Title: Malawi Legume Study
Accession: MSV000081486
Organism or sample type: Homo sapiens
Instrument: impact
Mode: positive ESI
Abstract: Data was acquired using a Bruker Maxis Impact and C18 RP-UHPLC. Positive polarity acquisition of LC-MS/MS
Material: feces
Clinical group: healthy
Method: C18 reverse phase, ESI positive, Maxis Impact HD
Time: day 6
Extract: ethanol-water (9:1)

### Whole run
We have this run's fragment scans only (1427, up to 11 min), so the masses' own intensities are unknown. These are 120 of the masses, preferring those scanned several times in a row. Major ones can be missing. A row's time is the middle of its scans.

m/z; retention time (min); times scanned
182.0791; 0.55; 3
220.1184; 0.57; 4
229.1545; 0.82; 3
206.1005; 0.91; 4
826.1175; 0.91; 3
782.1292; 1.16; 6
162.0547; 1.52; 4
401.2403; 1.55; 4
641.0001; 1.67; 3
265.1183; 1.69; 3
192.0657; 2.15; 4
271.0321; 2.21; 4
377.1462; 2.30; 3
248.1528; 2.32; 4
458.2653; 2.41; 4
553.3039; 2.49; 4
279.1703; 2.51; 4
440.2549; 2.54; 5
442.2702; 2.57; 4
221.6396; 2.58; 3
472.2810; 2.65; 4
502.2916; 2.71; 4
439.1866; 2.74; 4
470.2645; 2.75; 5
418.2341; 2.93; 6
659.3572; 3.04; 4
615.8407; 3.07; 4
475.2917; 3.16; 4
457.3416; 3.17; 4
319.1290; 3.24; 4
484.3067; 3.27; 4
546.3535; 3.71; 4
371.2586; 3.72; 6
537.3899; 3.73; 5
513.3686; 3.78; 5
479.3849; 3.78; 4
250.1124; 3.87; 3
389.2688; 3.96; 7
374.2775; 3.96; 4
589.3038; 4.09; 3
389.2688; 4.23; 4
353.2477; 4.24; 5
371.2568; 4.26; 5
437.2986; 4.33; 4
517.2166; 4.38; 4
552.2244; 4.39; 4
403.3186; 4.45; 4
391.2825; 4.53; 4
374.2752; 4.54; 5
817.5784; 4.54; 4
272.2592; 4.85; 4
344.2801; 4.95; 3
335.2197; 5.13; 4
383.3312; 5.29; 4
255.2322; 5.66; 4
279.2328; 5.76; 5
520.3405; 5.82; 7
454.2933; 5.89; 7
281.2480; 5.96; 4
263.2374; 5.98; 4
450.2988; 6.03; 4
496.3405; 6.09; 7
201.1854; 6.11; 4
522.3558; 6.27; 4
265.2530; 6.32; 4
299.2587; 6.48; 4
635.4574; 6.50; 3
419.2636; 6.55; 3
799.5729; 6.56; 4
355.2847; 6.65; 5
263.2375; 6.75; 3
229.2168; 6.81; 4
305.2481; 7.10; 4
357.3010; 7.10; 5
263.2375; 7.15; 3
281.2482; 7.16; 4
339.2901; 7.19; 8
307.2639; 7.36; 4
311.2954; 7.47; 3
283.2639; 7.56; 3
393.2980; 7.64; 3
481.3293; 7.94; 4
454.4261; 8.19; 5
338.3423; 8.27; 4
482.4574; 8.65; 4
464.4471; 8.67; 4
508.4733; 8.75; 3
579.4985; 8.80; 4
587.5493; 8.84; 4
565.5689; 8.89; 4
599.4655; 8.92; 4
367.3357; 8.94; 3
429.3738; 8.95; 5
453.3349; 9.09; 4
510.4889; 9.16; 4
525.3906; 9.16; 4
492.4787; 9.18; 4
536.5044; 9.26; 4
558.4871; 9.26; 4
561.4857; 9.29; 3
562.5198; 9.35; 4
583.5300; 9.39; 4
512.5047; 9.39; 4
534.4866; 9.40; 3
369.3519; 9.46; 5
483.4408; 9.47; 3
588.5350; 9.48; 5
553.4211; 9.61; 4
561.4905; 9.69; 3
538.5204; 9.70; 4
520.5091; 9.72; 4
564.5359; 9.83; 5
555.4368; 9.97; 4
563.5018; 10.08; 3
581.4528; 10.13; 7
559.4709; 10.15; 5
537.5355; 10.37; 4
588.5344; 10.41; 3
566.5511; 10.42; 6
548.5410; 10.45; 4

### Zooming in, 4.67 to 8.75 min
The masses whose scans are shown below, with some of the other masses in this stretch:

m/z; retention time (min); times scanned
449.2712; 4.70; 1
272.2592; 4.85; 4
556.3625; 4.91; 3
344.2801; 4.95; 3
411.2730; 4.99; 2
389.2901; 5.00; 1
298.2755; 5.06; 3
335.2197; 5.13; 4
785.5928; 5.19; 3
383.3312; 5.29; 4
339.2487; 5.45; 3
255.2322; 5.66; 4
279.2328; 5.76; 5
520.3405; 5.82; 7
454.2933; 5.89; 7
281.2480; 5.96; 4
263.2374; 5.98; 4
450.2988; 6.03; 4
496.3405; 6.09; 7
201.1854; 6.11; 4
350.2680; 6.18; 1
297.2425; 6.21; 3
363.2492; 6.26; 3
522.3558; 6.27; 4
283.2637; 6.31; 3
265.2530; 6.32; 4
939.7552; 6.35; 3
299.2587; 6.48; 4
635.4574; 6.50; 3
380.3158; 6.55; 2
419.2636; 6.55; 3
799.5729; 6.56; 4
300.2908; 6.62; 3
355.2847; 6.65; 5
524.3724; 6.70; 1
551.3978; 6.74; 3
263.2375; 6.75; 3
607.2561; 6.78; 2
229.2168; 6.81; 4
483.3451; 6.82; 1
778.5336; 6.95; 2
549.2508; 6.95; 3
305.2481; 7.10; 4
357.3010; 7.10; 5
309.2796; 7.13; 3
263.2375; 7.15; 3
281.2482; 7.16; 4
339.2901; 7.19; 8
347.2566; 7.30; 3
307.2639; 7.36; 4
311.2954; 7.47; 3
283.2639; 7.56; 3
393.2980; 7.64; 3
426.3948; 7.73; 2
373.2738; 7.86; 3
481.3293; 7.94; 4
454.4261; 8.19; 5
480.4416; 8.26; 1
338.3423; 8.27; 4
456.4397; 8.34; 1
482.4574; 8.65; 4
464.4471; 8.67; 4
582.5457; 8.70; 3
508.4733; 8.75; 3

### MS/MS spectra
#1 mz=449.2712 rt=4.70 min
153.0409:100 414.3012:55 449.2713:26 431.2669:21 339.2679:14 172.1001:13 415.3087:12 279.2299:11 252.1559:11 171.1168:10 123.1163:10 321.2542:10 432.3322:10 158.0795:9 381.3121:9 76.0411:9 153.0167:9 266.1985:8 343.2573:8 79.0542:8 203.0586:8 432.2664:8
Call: Small ions: 171.1168 C13H15+, 123.1163 C9H15+, 79.0542 C6H7+. No confident formula. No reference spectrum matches.

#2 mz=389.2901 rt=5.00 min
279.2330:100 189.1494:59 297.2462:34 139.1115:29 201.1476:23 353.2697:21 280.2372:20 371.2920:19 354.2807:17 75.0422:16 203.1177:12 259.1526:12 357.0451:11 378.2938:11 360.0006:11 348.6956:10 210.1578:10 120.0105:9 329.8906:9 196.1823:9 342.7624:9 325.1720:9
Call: Ion formula probably C21H41O6+.
Peak formulas, by exact mass:
- m/z 139.1115 C9H15O+
- m/z 189.1494 C10H21O3+
- m/z 279.2330 C18H31O2+
- m/z 353.2697 C21H37O4+ loss of 2 H2O

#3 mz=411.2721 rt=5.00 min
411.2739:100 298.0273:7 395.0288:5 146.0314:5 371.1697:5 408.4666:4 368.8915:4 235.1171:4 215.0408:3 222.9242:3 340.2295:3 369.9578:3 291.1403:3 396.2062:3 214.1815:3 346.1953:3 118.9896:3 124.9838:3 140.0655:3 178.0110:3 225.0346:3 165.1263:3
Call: Ion formula probably C21H40NaO6+. Another ion of the same compound would help confirm this.

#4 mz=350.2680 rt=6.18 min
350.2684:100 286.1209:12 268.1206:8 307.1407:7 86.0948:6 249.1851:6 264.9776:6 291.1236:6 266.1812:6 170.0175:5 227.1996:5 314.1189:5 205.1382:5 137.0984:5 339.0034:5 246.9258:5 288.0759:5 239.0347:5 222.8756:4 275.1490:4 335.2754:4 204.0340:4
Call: The ion is C19H37NNaO3+. Another ion of the same compound would help confirm this.

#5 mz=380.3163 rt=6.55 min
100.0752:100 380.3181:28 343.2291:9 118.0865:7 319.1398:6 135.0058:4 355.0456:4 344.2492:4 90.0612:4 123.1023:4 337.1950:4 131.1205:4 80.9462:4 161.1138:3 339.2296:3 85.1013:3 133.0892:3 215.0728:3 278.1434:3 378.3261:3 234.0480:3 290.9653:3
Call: The ion is C23H42NO3+.
Peak formulas, by exact mass:
- m/z 100.0752 C5H10NO+
- m/z 118.0865 C5H12NO2+
- m/z 380.3181 precursor

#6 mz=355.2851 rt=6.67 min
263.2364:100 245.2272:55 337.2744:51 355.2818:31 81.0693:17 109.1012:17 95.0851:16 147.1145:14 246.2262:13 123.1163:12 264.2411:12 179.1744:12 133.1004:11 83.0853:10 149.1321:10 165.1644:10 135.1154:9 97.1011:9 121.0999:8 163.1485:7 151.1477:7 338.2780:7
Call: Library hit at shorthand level: MG 18:2 | C21H38O4 | [M+H]+. Belongs to monoacylglycerol.
Peak formulas, by exact mass:
- m/z 81.0693 C6H9+
- m/z 83.0853 C6H11+
- m/z 95.0851 C7H11+
- m/z 97.1011 C7H13+
- m/z 109.1012 C8H13+
- m/z 123.1163 C9H15+
- m/z 133.1004 C10H13+
- m/z 149.1321 C11H17+
- m/z 151.1477 C11H19+
- m/z 163.1485 C12H19+ loss of C9H20O4
- m/z 165.1644 C12H21+ loss of C9H18O4
- m/z 245.2272 C18H29+
- m/z 263.2364 C18H31O+ loss of C3H8O3
- m/z 337.2744 C21H37O3+ loss of H2O
- m/z 355.2818 precursor

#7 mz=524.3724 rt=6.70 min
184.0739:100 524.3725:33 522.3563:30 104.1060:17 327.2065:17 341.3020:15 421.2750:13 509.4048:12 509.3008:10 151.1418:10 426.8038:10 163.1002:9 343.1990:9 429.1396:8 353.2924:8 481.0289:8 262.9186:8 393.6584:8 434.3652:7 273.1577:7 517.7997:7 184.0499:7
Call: lysophosphatidylcholine; LPC 18:0; C26H54NO7P; [M+H]+.
Peak formulas, by exact mass:
- m/z 184.0739 C5H15NO4P+
- m/z 524.3725 precursor

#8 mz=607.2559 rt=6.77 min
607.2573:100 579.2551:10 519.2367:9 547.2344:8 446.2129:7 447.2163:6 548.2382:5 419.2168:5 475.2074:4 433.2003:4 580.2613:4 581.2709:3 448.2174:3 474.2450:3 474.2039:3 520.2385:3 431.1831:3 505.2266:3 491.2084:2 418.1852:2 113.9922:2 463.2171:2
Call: Ion formula probably C35H35N4O6+.

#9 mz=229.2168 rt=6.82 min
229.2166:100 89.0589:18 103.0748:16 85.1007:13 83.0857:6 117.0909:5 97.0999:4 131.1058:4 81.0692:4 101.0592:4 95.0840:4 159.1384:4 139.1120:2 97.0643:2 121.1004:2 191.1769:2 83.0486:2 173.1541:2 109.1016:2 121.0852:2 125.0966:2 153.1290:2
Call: Ion C14H29O2+, likely [M+H]+ of C14H28O2; structure open. Likely class: Fatty Acyls.
Peak formulas, by exact mass:
- m/z 81.0692 C6H9+
- m/z 83.0486 C5H7O+
- m/z 83.0857 C6H11+ loss of C8H18O2
- m/z 85.1007 C6H13+ loss of C8H16O2
- m/z 97.0643 C6H9O+
- m/z 101.0592 C5H9O2+ loss of C9H20
- m/z 103.0748 C5H11O2+ loss of C9H18
- m/z 109.1016 C8H13+
- m/z 117.0909 C6H13O2+ loss of C8H16
- m/z 121.1004 C9H13+
- m/z 125.0966 C8H13O+
- m/z 159.1384 C9H19O2+ loss of C5H10
- m/z 173.1541 C10H21O2+ loss of C4H8
- m/z 229.2166 precursor
Structure candidates for C14H28O2 [M+H]+, most likely first:
- Ethyl dodecanoate, CCCCCCCCCCCC(=O)OCC: 8%
- Myristic acid, CCCCCCCCCCCCCC(=O)O: 7%
- not listed: 85%

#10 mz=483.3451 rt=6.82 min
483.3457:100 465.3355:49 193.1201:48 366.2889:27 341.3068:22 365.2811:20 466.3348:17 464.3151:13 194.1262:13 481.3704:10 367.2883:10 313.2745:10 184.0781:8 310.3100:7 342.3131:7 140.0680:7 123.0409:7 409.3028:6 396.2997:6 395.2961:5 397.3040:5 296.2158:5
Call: Ion formula probably C29H48NaO4+.
Peak formulas, by exact mass:
- m/z 123.0409 C5H8NaO2+
- m/z 193.1201 C10H18NaO2+
- m/z 313.2745 C19H37O3+ loss of C10H11NaO
- m/z 341.3068 C21H41O3+ loss of C8H7NaO
- m/z 365.2811 C24H38NaO+ loss of C5H10O3
- m/z 366.2889 C24H39NaO+•
- m/z 395.2961 C27H39O2+
- m/z 396.2997 C25H41NaO2+•
- m/z 465.3355 C29H46NaO3+ loss of H2O
- m/z 483.3457 precursor

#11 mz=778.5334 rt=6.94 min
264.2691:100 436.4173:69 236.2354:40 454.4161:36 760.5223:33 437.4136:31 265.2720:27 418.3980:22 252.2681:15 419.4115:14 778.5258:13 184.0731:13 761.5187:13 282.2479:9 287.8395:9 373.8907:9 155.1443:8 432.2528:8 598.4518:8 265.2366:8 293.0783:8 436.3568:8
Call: Ion C40H76NO13+, likely [M+H]+ of C40H75NO13; structure open. Likely class: Sphingolipids.
Peak formulas, by exact mass:
- m/z 252.2681 C17H34N+
- m/z 264.2691 C18H34N+
- m/z 436.4173 C28H54NO2+
- m/z 598.4518 C30H64NO10+ loss of C10H12O3
- m/z 760.5223 C40H74NO12+ loss of H2O
- m/z 778.5258 precursor

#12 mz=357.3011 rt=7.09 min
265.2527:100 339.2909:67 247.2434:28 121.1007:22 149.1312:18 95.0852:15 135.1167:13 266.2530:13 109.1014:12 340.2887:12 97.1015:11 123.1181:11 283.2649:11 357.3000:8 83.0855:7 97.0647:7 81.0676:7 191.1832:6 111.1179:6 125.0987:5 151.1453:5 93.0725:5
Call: [M+H]+ of MG 18:1, C21H40O4; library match, given at the level the spectrum supports. Compound class: monoacylglycerol.
Peak formulas, by exact mass:
- m/z 83.0855 C6H11+
- m/z 95.0852 C7H11+
- m/z 97.0647 C6H9O+
- m/z 97.1015 C7H13+
- m/z 109.1014 C8H13+
- m/z 111.1179 C8H15+
- m/z 121.1007 C9H13+
- m/z 135.1167 C10H15+
- m/z 265.2527 C18H33O+ loss of C3H8O3
- m/z 339.2909 C21H39O3+ loss of H2O
- m/z 357.3000 precursor

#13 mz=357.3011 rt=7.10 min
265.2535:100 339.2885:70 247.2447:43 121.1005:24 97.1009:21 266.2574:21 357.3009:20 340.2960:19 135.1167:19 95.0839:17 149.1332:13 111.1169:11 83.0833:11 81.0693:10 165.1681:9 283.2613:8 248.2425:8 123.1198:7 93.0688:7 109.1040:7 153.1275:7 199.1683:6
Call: Lipid MG 18:1 (C21H40O4, [M+H]+), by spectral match. Belongs to monoacylglycerol.
Peak formulas, by exact mass:
- m/z 81.0693 C6H9+
- m/z 97.1009 C7H13+
- m/z 111.1169 C8H15+
- m/z 121.1005 C9H13+
- m/z 135.1167 C10H15+
- m/z 149.1332 C11H17+
- m/z 153.1275 C10H17O+
- m/z 265.2535 C18H33O+ loss of C3H8O3
- m/z 339.2885 C21H39O3+ loss of H2O
- m/z 357.3009 precursor

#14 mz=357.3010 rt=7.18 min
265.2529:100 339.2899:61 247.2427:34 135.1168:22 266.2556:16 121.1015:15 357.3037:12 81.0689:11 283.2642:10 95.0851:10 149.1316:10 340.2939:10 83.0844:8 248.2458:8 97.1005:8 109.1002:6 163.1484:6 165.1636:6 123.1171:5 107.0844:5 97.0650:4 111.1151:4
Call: [M+H]+ of MG 18:1, C21H40O4; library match, given at the level the spectrum supports. (monoacylglycerol).
Peak formulas, by exact mass:
- m/z 95.0851 C7H11+
- m/z 97.0650 C6H9O+
- m/z 97.1005 C7H13+
- m/z 121.1015 C9H13+
- m/z 123.1171 C9H15+
- m/z 135.1168 C10H15+
- m/z 163.1484 C12H19+
- m/z 165.1636 C12H21+ loss of C9H20O4
- m/z 247.2427 C18H31+
- m/z 265.2529 C18H33O+ loss of C3H8O3
- m/z 283.2642 C18H35O2+ loss of C3H6O2
- m/z 339.2899 C21H39O3+ loss of H2O
- m/z 357.3037 precursor

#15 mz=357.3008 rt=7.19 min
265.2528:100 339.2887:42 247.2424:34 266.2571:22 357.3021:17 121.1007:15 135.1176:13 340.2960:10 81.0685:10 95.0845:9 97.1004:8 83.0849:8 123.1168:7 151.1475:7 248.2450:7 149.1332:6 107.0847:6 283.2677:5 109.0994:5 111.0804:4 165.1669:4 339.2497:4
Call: [M+H]+ of MG 18:1, C21H40O4; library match, given at the level the spectrum supports. Belongs to monoacylglycerol.
Peak formulas, by exact mass:
- m/z 83.0849 C6H11+
- m/z 97.1004 C7H13+
- m/z 107.0847 C8H11+
- m/z 111.0804 C7H11O+
- m/z 121.1007 C9H13+
- m/z 123.1168 C9H15+
- m/z 135.1176 C10H15+
- m/z 149.1332 C11H17+
- m/z 151.1475 C11H19+
- m/z 247.2424 C18H31+
- m/z 265.2528 C18H33O+ loss of C3H8O3
- m/z 339.2887 C21H39O3+ loss of H2O
- m/z 357.3021 precursor

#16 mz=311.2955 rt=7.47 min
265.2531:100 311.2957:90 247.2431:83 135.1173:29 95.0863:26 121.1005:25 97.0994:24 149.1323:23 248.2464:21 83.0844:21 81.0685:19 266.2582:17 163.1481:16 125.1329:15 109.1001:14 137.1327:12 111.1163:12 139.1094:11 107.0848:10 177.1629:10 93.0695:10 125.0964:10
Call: Ion C20H39O2+, likely [M+H]+ of C20H38O2; structure open. Likely class: Fatty Acyls.
Peak formulas, by exact mass:
- m/z 93.0695 C7H9+
- m/z 95.0863 C7H11+
- m/z 107.0848 C8H11+
- m/z 111.1163 C8H15+
- m/z 121.1005 C9H13+
- m/z 125.0964 C8H13O+ loss of C12H26O
- m/z 125.1329 C9H17+ loss of C11H22O2
- m/z 135.1173 C10H15+
- m/z 137.1327 C10H17+ loss of C10H22O2
- m/z 149.1323 C11H17+
- m/z 163.1481 C12H19+
- m/z 247.2431 C18H31+
- m/z 265.2531 C18H33O+ loss of C2H6O
- m/z 311.2957 precursor

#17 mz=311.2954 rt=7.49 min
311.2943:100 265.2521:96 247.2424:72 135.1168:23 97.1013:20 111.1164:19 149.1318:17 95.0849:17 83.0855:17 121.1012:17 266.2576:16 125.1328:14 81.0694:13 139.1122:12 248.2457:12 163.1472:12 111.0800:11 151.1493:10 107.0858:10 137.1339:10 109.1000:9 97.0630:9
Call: Ion C20H39O2+, likely [M+H]+ of C20H38O2; structure open. Likely class: Fatty Acyls.
Peak formulas, by exact mass:
- m/z 81.0694 C6H9+
- m/z 83.0855 C6H11+
- m/z 95.0849 C7H11+
- m/z 97.1013 C7H13+
- m/z 107.0858 C8H11+
- m/z 111.0800 C7H11O+
- m/z 111.1164 C8H15+
- m/z 121.1012 C9H13+
- m/z 125.1328 C9H17+ loss of C11H22O2
- m/z 135.1168 C10H15+
- m/z 139.1122 C9H15O+ loss of C11H24O
- m/z 149.1318 C11H17+
- m/z 247.2424 C18H31+
- m/z 265.2521 C18H33O+ loss of C2H6O
- m/z 311.2943 precursor

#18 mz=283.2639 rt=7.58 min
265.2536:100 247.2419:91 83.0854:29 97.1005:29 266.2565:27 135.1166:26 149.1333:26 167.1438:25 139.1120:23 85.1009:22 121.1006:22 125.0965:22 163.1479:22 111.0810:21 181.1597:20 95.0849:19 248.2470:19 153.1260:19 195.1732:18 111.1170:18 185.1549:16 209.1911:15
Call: The ion is C18H35O2+.
Peak formulas, by exact mass:
- m/z 83.0854 C6H11+
- m/z 85.1009 C6H13+ loss of C12H22O2
- m/z 95.0849 C7H11+ loss of C11H24O2
- m/z 97.1005 C7H13+ loss of C11H22O2
- m/z 111.0810 C7H11O+ loss of C11H24O
- m/z 111.1170 C8H15+ loss of C10H20O2
- m/z 121.1006 C9H13+
- m/z 125.0965 C8H13O+ loss of C10H22O
- m/z 135.1166 C10H15+
- m/z 139.1120 C9H15O+ loss of C9H20O
- m/z 149.1333 C11H17+
- m/z 167.1438 C11H19O+ loss of C7H16O
- m/z 181.1597 C12H21O+ loss of C6H14O
- m/z 209.1911 C14H25O+ loss of C4H10O
- m/z 247.2419 C18H31+ loss of 2 H2O
- m/z 265.2536 C18H33O+ loss of H2O

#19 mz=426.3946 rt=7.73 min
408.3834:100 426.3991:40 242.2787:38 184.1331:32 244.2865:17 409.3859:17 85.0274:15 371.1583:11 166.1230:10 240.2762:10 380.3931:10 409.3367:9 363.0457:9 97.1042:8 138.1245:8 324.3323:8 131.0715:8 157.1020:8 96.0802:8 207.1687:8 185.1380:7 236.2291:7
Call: The ion is C26H52NO3+.
Peak formulas, by exact mass:
- m/z 96.0802 C6H10N+
- m/z 157.1020 C12H13+
- m/z 166.1230 C10H16NO+
- m/z 184.1331 C10H18NO2+
- m/z 408.3834 C26H50NO2+ loss of H2O
- m/z 426.3991 precursor

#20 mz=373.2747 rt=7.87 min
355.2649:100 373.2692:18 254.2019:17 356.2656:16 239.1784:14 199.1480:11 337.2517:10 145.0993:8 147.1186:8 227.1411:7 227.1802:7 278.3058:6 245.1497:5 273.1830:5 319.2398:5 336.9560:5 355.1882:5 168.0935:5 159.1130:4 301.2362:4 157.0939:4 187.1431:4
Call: The ion is C24H37O3+. Likely class: Steroids and steroid derivatives.
Peak formulas, by exact mass:
- m/z 199.1480 C15H19+ loss of C9H18O3
- m/z 227.1802 C17H23+ loss of C7H14O3
- m/z 337.2517 C24H33O+ loss of 2 H2O
- m/z 355.2649 C24H35O2+ loss of H2O

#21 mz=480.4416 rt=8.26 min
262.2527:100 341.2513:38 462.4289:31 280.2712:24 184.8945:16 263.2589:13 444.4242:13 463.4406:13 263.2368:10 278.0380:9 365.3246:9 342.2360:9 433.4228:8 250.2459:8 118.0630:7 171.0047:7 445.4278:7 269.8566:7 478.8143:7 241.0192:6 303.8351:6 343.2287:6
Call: Probably Cer 30:2;O2, C30H57NO3, as [M+H]+.
Peak formulas, by exact mass:
- m/z 262.2527 C18H32N+
- m/z 263.2368 C18H31O+
- m/z 462.4289 C30H56NO2+ loss of H2O

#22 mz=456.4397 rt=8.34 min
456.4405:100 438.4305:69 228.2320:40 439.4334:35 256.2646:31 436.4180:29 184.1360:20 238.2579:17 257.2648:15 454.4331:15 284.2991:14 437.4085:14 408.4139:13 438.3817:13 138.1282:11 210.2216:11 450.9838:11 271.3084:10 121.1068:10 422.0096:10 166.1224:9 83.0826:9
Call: Ion formula probably C28H58NO3+.

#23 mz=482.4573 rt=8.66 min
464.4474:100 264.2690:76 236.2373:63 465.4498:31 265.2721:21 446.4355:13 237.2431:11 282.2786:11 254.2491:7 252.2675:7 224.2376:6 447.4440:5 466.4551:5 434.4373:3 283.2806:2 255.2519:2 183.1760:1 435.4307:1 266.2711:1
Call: [M+H]+ of Cer 30:1;O2, C30H59NO3 (rule-based lipid annotation).
Peak formulas, by exact mass:
- m/z 224.2376 C15H30N+
- m/z 236.2373 C16H30N+
- m/z 254.2491 C16H32NO+
- m/z 264.2690 C18H34N+
- m/z 282.2786 C18H36NO+
- m/z 446.4355 C30H56NO+ loss of 2 H2O
- m/z 464.4474 C30H58NO2+ loss of H2O

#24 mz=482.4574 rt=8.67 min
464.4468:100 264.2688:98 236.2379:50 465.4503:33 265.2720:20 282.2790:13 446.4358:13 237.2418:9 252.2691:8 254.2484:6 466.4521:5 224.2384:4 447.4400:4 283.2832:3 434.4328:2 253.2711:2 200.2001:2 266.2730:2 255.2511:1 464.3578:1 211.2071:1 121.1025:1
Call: [M+H]+ of Cer 30:1;O2, C30H59NO3 (rule-based lipid annotation).
Peak formulas, by exact mass:
- m/z 224.2384 C15H30N+
- m/z 236.2379 C16H30N+
- m/z 252.2691 C17H34N+
- m/z 254.2484 C16H32NO+
- m/z 264.2688 C18H34N+
- m/z 282.2790 C18H36NO+
- m/z 446.4358 C30H56NO+ loss of 2 H2O
- m/z 464.4468 C30H58NO2+ loss of H2O

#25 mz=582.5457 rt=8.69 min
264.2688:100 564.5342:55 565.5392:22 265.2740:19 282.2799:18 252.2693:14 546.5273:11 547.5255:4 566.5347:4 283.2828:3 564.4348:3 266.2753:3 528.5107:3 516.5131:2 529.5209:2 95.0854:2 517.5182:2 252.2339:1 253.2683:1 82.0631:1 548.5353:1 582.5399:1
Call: Ion C36H72NO4+, likely [M+H]+ of C36H71NO4; structure open. Likely class: Sphingolipids.
Peak formulas, by exact mass:
- m/z 252.2693 C17H34N+
- m/z 264.2688 C18H34N+
- m/z 282.2799 C18H36NO+
- m/z 546.5273 C36H68NO2+ loss of 2 H2O
- m/z 564.5342 C36H70NO3+ loss of H2O
- m/z 582.5399 precursor

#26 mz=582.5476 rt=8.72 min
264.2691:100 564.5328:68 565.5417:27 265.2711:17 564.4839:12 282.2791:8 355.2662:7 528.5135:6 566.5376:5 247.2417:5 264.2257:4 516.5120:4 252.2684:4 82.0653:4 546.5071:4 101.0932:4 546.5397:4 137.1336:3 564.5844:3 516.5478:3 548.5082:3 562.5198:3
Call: Ion C36H72NO4+, likely [M+H]+ of C36H71NO4; structure open. Likely class: Sphingolipids.
Peak formulas, by exact mass:
- m/z 247.2417 C18H31+
- m/z 252.2684 C17H34N+
- m/z 264.2691 C18H34N+
- m/z 282.2791 C18H36NO+
- m/z 516.5120 C35H66NO+
- m/z 528.5135 C36H66NO+ loss of 3 H2O

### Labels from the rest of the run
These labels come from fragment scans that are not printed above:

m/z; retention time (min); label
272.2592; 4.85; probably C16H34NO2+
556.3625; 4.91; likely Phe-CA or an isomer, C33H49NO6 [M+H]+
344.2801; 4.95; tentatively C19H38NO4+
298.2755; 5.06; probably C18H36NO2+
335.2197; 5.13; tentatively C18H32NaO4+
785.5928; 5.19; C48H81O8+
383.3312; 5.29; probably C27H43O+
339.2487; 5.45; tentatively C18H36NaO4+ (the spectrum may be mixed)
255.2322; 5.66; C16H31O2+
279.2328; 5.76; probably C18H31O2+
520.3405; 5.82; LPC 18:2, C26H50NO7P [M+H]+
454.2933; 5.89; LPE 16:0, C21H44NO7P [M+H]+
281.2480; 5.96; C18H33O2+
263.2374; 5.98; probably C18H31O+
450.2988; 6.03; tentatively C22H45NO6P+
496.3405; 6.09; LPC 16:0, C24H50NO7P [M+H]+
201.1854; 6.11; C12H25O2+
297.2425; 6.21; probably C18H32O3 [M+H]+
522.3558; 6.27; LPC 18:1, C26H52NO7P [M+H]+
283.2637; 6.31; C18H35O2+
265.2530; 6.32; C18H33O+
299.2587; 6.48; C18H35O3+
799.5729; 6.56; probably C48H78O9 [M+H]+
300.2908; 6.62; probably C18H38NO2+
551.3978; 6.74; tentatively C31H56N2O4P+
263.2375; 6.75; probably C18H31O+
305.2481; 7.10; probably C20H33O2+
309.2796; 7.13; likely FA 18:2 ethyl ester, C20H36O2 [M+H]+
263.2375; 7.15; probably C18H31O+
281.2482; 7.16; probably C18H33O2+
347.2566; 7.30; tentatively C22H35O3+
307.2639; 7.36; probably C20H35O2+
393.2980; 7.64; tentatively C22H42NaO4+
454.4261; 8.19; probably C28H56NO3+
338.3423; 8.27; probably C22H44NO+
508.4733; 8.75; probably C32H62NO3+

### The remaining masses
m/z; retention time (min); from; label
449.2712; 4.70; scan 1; no label
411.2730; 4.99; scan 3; tentatively C21H40NaO6+
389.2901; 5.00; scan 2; tentatively C21H41O6+
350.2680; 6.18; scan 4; probably C19H37NNaO3+
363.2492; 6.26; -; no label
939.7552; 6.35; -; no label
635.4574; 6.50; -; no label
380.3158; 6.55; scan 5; C23H42NO3+
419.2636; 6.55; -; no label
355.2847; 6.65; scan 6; putatively MG 18:2, C21H38O4 [M+H]+
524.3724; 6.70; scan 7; LPC 18:0, C26H54NO7P [M+H]+
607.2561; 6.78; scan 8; tentatively C35H35N4O6+
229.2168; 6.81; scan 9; probably C14H28O2 [M+H]+
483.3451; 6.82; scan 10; tentatively C29H48NaO4+
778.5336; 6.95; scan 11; probably C40H75NO13 [M+H]+
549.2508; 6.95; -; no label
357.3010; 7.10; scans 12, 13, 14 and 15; putatively MG 18:1, C21H40O4 [M+H]+
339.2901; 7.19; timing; probably [M+H-H2O]+ of the molecule that gives 357.3010 (putatively MG 18:1)
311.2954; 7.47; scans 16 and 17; probably C20H38O2 [M+H]+
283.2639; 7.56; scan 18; C18H35O2+
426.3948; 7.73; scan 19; C26H52NO3+
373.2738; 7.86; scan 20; C24H37O3+
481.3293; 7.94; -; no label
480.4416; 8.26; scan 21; likely Cer 30:2;O2, C30H57NO3 [M+H]+
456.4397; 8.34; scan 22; tentatively C28H58NO3+
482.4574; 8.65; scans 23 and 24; Cer 30:1;O2, C30H59NO3 [M+H]+
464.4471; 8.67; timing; probably [M+H-H2O]+ of the molecule that gives 482.4574 (Cer 30:1;O2)
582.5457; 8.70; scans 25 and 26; probably C36H71NO4 [M+H]+

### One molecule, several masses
- At 7.10 min, 2 masses probably come from one molecule, putatively MG 18:1 (C21H40O4): 357.3010 [M+H]+ and 339.2901 [M+H-H2O]+.
- At 8.65 min, 2 masses probably come from one molecule, Cer 30:1;O2 (C30H59NO3): 482.4574 [M+H]+ and 464.4471 [M+H-H2O]+.